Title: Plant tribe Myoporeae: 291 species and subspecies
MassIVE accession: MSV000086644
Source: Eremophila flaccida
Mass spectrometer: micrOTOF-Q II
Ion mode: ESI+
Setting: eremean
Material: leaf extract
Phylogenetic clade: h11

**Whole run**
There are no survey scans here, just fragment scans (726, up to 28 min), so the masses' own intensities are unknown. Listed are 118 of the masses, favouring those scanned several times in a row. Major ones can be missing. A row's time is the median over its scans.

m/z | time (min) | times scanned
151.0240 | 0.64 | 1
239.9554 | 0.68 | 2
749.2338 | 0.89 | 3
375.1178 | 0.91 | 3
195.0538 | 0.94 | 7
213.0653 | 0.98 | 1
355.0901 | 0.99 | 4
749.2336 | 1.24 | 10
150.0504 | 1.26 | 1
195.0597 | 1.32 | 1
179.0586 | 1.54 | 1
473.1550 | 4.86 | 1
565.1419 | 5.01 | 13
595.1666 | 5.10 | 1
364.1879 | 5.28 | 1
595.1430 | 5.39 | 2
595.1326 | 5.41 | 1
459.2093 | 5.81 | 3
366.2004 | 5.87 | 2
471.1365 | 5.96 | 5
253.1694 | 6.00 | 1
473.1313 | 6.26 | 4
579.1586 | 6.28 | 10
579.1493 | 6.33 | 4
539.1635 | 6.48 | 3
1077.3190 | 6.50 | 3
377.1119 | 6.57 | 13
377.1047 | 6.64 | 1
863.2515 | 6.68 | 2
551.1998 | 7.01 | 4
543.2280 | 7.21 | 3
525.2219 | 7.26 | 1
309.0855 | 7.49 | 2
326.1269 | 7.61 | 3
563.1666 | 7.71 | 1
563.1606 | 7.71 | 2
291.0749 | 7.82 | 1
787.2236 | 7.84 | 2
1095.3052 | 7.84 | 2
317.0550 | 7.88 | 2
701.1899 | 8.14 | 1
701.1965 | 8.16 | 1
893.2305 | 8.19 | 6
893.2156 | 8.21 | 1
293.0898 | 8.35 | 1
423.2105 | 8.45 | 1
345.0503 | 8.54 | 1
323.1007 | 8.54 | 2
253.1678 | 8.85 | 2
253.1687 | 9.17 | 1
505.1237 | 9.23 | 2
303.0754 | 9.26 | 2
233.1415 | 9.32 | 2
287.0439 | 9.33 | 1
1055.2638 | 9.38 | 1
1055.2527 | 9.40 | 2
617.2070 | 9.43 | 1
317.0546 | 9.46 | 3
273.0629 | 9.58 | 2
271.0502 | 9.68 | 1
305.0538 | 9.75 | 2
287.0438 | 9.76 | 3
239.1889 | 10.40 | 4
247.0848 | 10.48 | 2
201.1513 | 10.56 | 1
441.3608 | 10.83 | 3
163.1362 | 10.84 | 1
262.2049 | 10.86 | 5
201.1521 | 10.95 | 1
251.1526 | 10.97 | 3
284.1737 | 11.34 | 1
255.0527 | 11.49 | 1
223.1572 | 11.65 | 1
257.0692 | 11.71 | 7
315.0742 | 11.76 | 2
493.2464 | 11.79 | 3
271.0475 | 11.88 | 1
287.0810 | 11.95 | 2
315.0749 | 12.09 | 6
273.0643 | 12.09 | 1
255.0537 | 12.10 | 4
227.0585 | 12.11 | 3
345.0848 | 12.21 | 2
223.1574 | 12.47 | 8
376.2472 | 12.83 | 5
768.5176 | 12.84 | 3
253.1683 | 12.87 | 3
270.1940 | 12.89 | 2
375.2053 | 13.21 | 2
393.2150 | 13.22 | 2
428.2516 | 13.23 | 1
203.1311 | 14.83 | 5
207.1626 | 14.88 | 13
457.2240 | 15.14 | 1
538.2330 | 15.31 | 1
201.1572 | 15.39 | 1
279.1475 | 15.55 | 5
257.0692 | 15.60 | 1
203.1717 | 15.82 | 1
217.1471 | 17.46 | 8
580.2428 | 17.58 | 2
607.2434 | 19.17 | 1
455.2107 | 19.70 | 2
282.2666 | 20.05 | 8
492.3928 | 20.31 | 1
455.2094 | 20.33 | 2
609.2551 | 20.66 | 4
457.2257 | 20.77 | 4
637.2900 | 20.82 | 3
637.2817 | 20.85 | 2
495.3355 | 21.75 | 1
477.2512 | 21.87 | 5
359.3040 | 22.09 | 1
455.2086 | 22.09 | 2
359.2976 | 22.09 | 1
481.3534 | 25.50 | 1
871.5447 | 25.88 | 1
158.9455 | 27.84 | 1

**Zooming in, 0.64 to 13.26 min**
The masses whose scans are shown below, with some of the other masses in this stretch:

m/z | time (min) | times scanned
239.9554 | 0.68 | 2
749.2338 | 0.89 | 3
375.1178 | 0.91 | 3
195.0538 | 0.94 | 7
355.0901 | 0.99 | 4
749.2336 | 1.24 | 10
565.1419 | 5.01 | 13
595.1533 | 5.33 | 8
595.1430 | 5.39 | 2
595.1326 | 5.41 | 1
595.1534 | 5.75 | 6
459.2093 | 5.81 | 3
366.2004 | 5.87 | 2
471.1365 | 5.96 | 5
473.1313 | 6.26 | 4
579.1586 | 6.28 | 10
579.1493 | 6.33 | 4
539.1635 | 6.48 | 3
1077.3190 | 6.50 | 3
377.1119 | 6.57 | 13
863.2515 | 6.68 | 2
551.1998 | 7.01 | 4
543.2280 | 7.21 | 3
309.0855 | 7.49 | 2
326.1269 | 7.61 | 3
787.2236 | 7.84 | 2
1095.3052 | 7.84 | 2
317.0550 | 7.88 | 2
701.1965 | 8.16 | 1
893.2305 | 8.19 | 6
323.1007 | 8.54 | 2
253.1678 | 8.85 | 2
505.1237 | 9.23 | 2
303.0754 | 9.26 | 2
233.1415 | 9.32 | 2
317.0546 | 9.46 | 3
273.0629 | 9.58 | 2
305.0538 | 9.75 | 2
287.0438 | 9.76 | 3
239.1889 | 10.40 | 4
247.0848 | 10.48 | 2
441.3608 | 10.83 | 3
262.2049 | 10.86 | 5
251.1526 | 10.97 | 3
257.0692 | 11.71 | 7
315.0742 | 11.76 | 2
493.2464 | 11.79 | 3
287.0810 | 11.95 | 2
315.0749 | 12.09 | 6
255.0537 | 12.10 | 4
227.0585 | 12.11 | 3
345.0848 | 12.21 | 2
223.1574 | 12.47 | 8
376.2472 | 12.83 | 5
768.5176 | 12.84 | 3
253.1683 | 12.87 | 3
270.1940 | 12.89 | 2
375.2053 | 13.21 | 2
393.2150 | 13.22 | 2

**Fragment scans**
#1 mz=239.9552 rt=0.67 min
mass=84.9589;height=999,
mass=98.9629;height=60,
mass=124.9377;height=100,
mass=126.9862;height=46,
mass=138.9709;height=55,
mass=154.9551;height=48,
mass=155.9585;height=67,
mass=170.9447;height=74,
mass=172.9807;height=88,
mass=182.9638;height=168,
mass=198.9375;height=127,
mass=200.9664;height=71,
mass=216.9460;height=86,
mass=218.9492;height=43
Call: Likely inorganic or metal-containing ion.

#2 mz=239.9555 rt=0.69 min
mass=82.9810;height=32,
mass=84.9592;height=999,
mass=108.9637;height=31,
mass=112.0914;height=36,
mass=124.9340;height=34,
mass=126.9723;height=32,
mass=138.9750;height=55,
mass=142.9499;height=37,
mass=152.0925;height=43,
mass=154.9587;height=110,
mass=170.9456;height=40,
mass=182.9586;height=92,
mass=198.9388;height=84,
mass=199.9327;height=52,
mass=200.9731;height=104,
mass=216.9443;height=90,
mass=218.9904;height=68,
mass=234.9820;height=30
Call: Likely inorganic or metal-containing ion.

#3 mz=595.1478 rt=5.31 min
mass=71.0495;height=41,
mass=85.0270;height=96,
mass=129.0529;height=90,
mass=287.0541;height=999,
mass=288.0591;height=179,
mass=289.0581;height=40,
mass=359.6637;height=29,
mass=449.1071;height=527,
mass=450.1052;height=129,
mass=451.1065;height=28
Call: Ion C30H27O13+, likely [M+H]+ of C30H26O13; structure open. Likely class: Flavonoids.
Peaks: 449.1071 = C21H21O11+ (C9H6O2 lost); 287.0541 = C15H11O6+; 129.0529 = C6H9O3+; 85.0270 = C4H5O2+; 71.0495 = C4H7O+
Ranked candidates for C30H26O13 [M+H]+: Tiliroside, O=C(C=Cc1ccc(O)cc1)OCC1OC(Oc2c(-c3ccc(O)cc3)oc3cc(O)cc(O)c3c2=O)C(O)C(O)C1O, p=10%; buddlenoid A, O=C(C=Cc1ccc(O)cc1)OCC1OC(Oc2cc(O)c3c(=O)c(O)c(-c4ccc(O)cc4)oc3c2)C(O)C(O)C1O, p=5%; O=C(C=Cc1ccc(O)cc1)OCC1OC(Oc2cc3c(O)cc(=O)cc-3oc2-c2ccc(O)c(O)c2)C(O)C(O)C1O, p=4%; 7-O-(4-Hydroxycinnamoyl) astragalin, O=C(C=Cc1ccc(O)cc1)Oc1cc(O)c2c(=O)c(OC3OC(CO)C(O)C(O)C3O)c(-c3ccc(O)cc3)oc2c1, p=3%; not listed, p=78%

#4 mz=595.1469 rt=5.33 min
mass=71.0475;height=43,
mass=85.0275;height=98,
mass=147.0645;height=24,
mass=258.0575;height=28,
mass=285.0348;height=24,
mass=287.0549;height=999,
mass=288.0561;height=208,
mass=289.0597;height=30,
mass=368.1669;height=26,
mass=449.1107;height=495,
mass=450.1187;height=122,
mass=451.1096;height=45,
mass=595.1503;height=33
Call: Ion C30H27O13+, likely [M+H]+ of C30H26O13; structure open. Likely class: Flavonoids.
Peaks: 595.1503 = C30H27O13+ (precursor); 449.1107 = C21H21O11+ (C9H6O2 lost); 287.0549 = C15H11O6+; 85.0275 = C4H5O2+; 71.0475 = C4H7O+
Ranked candidates for C30H26O13 [M+H]+: Tiliroside, O=C(C=Cc1ccc(O)cc1)OCC1OC(Oc2c(-c3ccc(O)cc3)oc3cc(O)cc(O)c3c2=O)C(O)C(O)C1O, p=10%; buddlenoid A, O=C(C=Cc1ccc(O)cc1)OCC1OC(Oc2cc(O)c3c(=O)c(O)c(-c4ccc(O)cc4)oc3c2)C(O)C(O)C1O, p=5%; O=C(C=Cc1ccc(O)cc1)OCC1OC(Oc2cc3c(O)cc(=O)cc-3oc2-c2ccc(O)c(O)c2)C(O)C(O)C1O, p=4%; 7-O-(4-Hydroxycinnamoyl) astragalin, O=C(C=Cc1ccc(O)cc1)Oc1cc(O)c2c(=O)c(OC3OC(CO)C(O)C(O)C3O)c(-c3ccc(O)cc3)oc2c1, p=3%; not listed, p=78%

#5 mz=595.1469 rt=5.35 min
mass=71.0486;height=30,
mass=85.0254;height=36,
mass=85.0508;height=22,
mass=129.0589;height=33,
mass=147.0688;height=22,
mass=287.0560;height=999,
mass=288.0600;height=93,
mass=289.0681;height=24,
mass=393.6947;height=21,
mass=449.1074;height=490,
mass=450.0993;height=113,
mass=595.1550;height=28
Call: Ion C30H27O13+, likely [M+H]+ of C30H26O13; structure open. Likely class: Flavonoids.
Peaks: 449.1074 = C21H21O11+ (C9H6O2 lost); 287.0560 = C15H11O6+
Ranked candidates for C30H26O13 [M+H]+: Tiliroside, O=C(C=Cc1ccc(O)cc1)OCC1OC(Oc2c(-c3ccc(O)cc3)oc3cc(O)cc(O)c3c2=O)C(O)C(O)C1O, p=10%; buddlenoid A, O=C(C=Cc1ccc(O)cc1)OCC1OC(Oc2cc(O)c3c(=O)c(O)c(-c4ccc(O)cc4)oc3c2)C(O)C(O)C1O, p=5%; O=C(C=Cc1ccc(O)cc1)OCC1OC(Oc2cc3c(O)cc(=O)cc-3oc2-c2ccc(O)c(O)c2)C(O)C(O)C1O, p=4%; 7-O-(4-Hydroxycinnamoyl) astragalin, O=C(C=Cc1ccc(O)cc1)Oc1cc(O)c2c(=O)c(OC3OC(CO)C(O)C(O)C3O)c(-c3ccc(O)cc3)oc2c1, p=3%; not listed, p=78%

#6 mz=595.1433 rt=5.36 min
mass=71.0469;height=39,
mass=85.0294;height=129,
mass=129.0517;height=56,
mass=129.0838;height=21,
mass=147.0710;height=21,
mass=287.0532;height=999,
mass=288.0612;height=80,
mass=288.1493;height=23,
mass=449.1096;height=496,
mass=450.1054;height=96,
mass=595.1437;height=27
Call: Ion C30H27O13+, likely [M+H]+ of C30H26O13; structure open. Likely class: Flavonoids.
Peaks: 595.1437 = C30H27O13+ (precursor); 449.1096 = C21H21O11+ (C9H6O2 lost); 287.0532 = C15H11O6+; 85.0294 = C4H5O2+
Ranked candidates for C30H26O13 [M+H]+: Tiliroside, O=C(C=Cc1ccc(O)cc1)OCC1OC(Oc2c(-c3ccc(O)cc3)oc3cc(O)cc(O)c3c2=O)C(O)C(O)C1O, p=10%; buddlenoid A, O=C(C=Cc1ccc(O)cc1)OCC1OC(Oc2cc(O)c3c(=O)c(O)c(-c4ccc(O)cc4)oc3c2)C(O)C(O)C1O, p=5%; O=C(C=Cc1ccc(O)cc1)OCC1OC(Oc2cc3c(O)cc(=O)cc-3oc2-c2ccc(O)c(O)c2)C(O)C(O)C1O, p=4%; 7-O-(4-Hydroxycinnamoyl) astragalin, O=C(C=Cc1ccc(O)cc1)Oc1cc(O)c2c(=O)c(OC3OC(CO)C(O)C(O)C3O)c(-c3ccc(O)cc3)oc2c1, p=3%; not listed, p=78%

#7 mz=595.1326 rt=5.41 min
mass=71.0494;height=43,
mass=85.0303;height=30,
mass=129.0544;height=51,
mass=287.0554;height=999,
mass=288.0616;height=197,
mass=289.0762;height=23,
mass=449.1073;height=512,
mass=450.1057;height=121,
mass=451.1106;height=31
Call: Ion formula probably C26H27O16+. A better scan would help confirm this.
Peaks: 449.1073 = C21H21O11+ (C5H6O5 lost); 287.0554 = C15H11O6+; 129.0544 = C6H9O3+; 71.0494 = C4H7O+

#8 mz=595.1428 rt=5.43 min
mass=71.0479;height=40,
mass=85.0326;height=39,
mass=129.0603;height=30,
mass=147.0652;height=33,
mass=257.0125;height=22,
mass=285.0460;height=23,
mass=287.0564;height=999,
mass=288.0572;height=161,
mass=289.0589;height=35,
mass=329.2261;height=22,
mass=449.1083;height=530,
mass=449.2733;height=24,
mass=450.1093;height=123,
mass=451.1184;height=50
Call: Ion C30H27O13+, likely [M+H]+ of C30H26O13; structure open. Likely class: Flavonoids.
Peaks: 449.1083 = C21H21O11+ (C9H6O2 lost); 287.0564 = C15H11O6+
Ranked candidates for C30H26O13 [M+H]+: Tiliroside, O=C(C=Cc1ccc(O)cc1)OCC1OC(Oc2c(-c3ccc(O)cc3)oc3cc(O)cc(O)c3c2=O)C(O)C(O)C1O, p=10%; buddlenoid A, O=C(C=Cc1ccc(O)cc1)OCC1OC(Oc2cc(O)c3c(=O)c(O)c(-c4ccc(O)cc4)oc3c2)C(O)C(O)C1O, p=5%; O=C(C=Cc1ccc(O)cc1)OCC1OC(Oc2cc3c(O)cc(=O)cc-3oc2-c2ccc(O)c(O)c2)C(O)C(O)C1O, p=4%; 7-O-(4-Hydroxycinnamoyl) astragalin, O=C(C=Cc1ccc(O)cc1)Oc1cc(O)c2c(=O)c(OC3OC(CO)C(O)C(O)C3O)c(-c3ccc(O)cc3)oc2c1, p=3%; not listed, p=78%

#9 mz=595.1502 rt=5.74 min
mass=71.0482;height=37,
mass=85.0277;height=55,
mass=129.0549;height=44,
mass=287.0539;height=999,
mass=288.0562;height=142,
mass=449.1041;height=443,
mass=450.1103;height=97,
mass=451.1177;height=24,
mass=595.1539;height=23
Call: Ion C30H27O13+, likely [M+H]+ of C30H26O13; structure open. Likely class: Flavonoids.
Peaks: 287.0539 = C15H11O6+; 129.0549 = C6H9O3+; 85.0277 = C4H5O2+
Ranked candidates for C30H26O13 [M+H]+: Tiliroside, O=C(C=Cc1ccc(O)cc1)OCC1OC(Oc2c(-c3ccc(O)cc3)oc3cc(O)cc(O)c3c2=O)C(O)C(O)C1O, p=10%; buddlenoid A, O=C(C=Cc1ccc(O)cc1)OCC1OC(Oc2cc(O)c3c(=O)c(O)c(-c4ccc(O)cc4)oc3c2)C(O)C(O)C1O, p=5%; O=C(C=Cc1ccc(O)cc1)OCC1OC(Oc2cc3c(O)cc(=O)cc-3oc2-c2ccc(O)c(O)c2)C(O)C(O)C1O, p=4%; 7-O-(4-Hydroxycinnamoyl) astragalin, O=C(C=Cc1ccc(O)cc1)Oc1cc(O)c2c(=O)c(OC3OC(CO)C(O)C(O)C3O)c(-c3ccc(O)cc3)oc2c1, p=3%; not listed, p=78%

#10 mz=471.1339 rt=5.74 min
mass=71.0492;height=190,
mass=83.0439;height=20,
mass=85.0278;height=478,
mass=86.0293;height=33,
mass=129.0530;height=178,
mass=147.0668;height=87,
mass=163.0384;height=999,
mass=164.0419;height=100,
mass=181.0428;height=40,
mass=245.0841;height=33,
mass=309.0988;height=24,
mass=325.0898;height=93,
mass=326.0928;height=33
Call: Likely metal adduct ion.

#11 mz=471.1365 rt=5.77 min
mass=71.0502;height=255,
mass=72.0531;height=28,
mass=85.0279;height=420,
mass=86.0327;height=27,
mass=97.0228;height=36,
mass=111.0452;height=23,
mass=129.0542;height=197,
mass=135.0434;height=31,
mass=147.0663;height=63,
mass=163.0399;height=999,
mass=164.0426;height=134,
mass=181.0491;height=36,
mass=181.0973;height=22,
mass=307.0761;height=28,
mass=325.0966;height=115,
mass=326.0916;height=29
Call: Likely metal adduct ion.

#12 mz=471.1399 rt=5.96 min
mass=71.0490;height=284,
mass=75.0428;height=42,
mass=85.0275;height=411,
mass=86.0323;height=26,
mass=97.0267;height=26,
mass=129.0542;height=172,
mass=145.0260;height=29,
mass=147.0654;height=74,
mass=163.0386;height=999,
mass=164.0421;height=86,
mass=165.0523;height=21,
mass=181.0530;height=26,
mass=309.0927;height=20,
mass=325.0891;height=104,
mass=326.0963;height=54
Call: Likely metal adduct ion.

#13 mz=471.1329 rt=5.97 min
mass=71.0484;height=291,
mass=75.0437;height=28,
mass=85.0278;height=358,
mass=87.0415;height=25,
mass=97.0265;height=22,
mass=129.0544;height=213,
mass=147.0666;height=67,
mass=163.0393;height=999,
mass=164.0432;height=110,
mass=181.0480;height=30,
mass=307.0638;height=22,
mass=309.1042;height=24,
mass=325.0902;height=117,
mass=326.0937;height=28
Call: Likely metal adduct ion.

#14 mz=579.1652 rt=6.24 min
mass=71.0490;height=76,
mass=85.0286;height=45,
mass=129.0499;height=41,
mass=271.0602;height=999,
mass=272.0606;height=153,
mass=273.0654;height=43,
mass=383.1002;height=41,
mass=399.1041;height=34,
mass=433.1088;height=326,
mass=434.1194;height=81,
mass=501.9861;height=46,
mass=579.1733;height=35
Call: [M+H]+ of C27H30O14; a weak lead is Isorhoifolin, CC1OC(OCC2OC(Oc3cc(O)c4c(=O)cc(-c5ccc(O)cc5)oc4c3)C(O)C(O)C2O)C(O)C(O)C1O or something close to it.
Peaks: 579.1733 = C27H31O14+ (precursor); 433.1088 = C21H21O10+ (C6H10O4 lost); 383.1002 = C17H19O10+ (C10H12O4 lost); 271.0602 = C15H11O5+; 85.0286 = C4H5O2+; 71.0490 = C4H7O+

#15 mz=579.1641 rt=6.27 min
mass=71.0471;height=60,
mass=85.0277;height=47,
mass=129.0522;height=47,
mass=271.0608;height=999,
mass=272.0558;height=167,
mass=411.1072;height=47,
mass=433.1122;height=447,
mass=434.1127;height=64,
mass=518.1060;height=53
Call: [M+H]+ of C27H30O14; a weak lead is Isorhoifolin, CC1OC(OCC2OC(Oc3cc(O)c4c(=O)cc(-c5ccc(O)cc5)oc4c3)C(O)C(O)C2O)C(O)C(O)C1O or something close to it.
Peaks: 433.1122 = C21H21O10+ (C6H10O4 lost); 411.1072 = C22H19O8+ (C5H12O6 lost); 271.0608 = C15H11O5+; 85.0277 = C4H5O2+

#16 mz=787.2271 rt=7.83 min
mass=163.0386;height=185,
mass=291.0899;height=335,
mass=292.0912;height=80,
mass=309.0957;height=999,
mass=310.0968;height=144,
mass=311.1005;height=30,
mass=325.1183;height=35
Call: Ion formula probably C34H43O21+. Another ion of the same compound would help confirm this.
Peaks: 309.0957 = C15H17O7+; 291.0899 = C8H19O11+; 163.0386 = C9H7O3+

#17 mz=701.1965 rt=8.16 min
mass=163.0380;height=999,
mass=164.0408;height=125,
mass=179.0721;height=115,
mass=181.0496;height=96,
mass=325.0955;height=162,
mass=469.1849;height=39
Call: Ion formula probably C30H37O19+.
Peaks: 181.0496 = C9H9O4+; 179.0721 = C10H11O3+; 163.0380 = C9H7O3+

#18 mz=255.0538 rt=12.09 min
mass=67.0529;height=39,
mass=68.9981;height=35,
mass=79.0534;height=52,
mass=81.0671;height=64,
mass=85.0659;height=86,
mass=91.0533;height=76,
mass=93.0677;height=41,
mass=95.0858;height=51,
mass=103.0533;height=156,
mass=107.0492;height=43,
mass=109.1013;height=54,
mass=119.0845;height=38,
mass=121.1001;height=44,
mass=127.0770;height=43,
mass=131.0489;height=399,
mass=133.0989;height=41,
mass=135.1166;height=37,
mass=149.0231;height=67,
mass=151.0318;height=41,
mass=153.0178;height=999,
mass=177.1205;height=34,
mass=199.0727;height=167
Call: Likely calcium adduct ion: CaC10H15O5+.

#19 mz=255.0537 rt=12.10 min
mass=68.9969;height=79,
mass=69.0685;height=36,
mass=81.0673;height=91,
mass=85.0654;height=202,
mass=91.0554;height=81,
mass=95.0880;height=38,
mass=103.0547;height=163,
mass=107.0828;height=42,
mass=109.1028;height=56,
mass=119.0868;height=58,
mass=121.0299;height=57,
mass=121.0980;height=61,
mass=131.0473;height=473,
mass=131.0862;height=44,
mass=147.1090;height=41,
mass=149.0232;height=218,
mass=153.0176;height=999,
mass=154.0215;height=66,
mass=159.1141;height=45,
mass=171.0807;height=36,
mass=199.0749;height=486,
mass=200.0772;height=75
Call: Likely calcium adduct ion: CaC10H15O5+.

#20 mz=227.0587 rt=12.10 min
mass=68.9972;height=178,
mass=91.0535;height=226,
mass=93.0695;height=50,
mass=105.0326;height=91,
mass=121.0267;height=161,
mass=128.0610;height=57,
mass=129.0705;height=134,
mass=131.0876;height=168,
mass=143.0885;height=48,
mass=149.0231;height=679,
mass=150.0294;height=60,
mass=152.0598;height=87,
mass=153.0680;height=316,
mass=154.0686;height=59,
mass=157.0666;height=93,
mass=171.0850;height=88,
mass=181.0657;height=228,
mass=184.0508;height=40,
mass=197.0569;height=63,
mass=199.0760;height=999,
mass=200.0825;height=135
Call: Likely calcium adduct ion: CaC9H15O4+.

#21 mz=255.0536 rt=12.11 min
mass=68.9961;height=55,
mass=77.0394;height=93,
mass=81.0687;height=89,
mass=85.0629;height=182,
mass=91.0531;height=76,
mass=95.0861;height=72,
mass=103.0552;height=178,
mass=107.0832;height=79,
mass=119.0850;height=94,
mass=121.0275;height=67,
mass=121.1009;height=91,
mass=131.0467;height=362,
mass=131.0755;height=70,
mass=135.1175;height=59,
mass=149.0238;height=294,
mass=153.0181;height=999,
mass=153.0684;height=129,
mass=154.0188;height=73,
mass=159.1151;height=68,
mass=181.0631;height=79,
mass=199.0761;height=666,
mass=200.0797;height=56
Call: Likely calcium adduct ion: CaC10H15O5+.

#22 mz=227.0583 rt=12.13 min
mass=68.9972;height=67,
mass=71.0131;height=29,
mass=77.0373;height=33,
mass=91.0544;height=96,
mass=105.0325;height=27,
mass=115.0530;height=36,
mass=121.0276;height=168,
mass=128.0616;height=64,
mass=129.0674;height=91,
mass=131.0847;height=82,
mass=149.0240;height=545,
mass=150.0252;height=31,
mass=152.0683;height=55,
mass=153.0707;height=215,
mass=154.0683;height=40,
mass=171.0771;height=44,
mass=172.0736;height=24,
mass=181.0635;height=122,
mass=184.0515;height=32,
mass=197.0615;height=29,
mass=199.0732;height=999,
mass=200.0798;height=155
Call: Likely calcium adduct ion: CaC9H15O4+.

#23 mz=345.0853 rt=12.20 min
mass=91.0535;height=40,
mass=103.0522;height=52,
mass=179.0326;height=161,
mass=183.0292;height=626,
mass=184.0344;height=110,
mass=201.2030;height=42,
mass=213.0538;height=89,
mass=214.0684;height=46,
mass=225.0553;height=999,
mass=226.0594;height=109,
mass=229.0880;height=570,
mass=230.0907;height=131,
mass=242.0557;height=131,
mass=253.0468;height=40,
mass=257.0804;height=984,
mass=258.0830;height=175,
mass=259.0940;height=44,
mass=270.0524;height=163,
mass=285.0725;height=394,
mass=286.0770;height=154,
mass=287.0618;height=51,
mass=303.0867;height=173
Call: Likely metal adduct ion.

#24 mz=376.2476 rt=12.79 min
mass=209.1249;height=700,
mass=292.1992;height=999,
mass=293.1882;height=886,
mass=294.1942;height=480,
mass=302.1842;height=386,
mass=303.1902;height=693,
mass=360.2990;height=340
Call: Ion formula probably C22H34NO4+. A better scan would help confirm this.

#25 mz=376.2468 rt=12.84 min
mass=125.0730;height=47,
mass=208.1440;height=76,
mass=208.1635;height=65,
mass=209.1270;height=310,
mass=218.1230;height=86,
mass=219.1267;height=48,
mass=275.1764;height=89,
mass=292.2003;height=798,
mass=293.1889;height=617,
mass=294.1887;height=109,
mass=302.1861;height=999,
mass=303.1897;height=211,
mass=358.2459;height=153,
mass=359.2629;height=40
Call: Ion formula probably C22H34NO4+. A better scan would help confirm this.
Peaks: 293.1889 = C21H25O+; 275.1764 = C21H23+

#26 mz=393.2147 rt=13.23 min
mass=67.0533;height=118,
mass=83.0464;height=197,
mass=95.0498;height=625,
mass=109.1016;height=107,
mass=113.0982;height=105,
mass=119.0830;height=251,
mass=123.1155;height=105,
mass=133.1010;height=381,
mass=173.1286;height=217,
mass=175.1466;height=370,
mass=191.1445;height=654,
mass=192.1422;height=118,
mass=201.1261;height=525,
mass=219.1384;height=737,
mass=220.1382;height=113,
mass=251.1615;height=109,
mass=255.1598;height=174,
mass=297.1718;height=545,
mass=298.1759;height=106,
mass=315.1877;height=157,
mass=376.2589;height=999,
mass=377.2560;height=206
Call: Ion formula probably C24H29N2O3+. This spectrum alone may not be enough to confirm it.
Peaks: 315.1877 = C22H23N2+ (C2H6O3 lost); 251.1615 = C15H23O3+ (C9H6N2 lost); 219.1384 = C14H19O2+ (C10H10N2O lost); 201.1261 = C14H17O+ (C10H12N2O2 lost); 191.1445 = C13H19O+; 175.1466 = C13H19+; 173.1286 = C8H17N2O2+; 133.1010 = C10H13+; 123.1155 = C9H15+; 119.0830 = C4H11N2O2+; 109.1016 = C8H13+; 95.0498 = C6H7O+; 67.0533 = C5H7+
Ranked candidates for C24H28N2O3 [M+H]+: Alternarizine A, CC(C)=CCOc1ccc(CC2NC(=O)C(Cc3ccccc3)N(C)C2=O)cc1, p=38%; not listed, p=62%

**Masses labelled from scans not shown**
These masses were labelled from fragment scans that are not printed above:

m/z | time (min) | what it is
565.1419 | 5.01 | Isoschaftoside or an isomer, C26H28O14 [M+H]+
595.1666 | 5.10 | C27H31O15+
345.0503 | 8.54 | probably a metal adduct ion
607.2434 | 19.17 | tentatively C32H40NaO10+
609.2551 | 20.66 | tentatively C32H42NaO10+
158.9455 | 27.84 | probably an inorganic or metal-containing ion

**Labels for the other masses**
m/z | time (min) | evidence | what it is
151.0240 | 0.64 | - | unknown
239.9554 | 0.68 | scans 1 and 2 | probably an inorganic or metal-containing ion
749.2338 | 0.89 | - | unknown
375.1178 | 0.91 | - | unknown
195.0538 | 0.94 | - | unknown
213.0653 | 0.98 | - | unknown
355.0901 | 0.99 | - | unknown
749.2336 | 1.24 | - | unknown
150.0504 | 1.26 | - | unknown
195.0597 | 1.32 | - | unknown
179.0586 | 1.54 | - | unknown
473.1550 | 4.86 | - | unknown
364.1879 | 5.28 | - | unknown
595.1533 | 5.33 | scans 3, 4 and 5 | probably C30H26O13 [M+H]+
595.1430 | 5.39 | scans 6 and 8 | probably C30H26O13 [M+H]+
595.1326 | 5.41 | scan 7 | tentatively C26H27O16+
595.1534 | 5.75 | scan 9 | probably C30H26O13 [M+H]+
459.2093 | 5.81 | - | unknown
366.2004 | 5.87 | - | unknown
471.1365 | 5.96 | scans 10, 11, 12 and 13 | probably a metal adduct ion
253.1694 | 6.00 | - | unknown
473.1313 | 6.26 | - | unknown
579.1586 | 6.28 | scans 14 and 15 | tentatively Isorhoifolin or an isomer, C27H30O14 [M+H]+
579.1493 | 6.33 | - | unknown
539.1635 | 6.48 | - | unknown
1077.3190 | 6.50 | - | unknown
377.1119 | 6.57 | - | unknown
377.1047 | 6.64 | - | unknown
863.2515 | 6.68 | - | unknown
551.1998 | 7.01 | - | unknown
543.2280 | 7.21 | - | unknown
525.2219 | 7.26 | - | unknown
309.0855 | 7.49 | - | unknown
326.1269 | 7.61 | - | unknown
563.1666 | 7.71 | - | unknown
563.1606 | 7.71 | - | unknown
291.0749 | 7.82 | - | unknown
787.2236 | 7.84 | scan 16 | tentatively C34H43O21+
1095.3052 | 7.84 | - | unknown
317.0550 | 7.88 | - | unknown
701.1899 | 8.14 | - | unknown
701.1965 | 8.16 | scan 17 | tentatively C30H37O19+
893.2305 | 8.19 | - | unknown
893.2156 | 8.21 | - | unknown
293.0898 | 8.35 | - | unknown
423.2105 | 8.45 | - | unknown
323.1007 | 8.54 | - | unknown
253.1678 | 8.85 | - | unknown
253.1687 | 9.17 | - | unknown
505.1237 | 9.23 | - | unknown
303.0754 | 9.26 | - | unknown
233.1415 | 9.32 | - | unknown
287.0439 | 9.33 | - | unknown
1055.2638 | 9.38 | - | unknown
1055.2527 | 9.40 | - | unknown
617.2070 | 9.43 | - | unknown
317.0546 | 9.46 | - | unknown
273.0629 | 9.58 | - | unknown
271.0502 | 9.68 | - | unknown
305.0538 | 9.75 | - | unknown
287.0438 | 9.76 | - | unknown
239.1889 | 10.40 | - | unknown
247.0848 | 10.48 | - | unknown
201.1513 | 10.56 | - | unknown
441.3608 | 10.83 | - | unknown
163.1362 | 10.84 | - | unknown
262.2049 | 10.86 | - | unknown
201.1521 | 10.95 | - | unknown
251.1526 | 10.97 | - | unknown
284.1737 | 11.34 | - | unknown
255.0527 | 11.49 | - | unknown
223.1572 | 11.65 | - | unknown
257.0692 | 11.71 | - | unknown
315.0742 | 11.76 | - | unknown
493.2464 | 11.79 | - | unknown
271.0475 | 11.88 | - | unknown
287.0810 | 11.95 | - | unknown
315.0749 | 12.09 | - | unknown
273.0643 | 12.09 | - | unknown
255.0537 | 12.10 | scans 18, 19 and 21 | probably a calcium adduct ion
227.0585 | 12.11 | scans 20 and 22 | probably a calcium adduct ion
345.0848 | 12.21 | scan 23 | probably a metal adduct ion
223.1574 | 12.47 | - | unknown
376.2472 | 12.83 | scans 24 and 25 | tentatively C22H34NO4+
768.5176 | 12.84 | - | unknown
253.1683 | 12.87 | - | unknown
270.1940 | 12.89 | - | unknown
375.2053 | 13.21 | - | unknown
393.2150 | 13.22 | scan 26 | tentatively C24H29N2O3+
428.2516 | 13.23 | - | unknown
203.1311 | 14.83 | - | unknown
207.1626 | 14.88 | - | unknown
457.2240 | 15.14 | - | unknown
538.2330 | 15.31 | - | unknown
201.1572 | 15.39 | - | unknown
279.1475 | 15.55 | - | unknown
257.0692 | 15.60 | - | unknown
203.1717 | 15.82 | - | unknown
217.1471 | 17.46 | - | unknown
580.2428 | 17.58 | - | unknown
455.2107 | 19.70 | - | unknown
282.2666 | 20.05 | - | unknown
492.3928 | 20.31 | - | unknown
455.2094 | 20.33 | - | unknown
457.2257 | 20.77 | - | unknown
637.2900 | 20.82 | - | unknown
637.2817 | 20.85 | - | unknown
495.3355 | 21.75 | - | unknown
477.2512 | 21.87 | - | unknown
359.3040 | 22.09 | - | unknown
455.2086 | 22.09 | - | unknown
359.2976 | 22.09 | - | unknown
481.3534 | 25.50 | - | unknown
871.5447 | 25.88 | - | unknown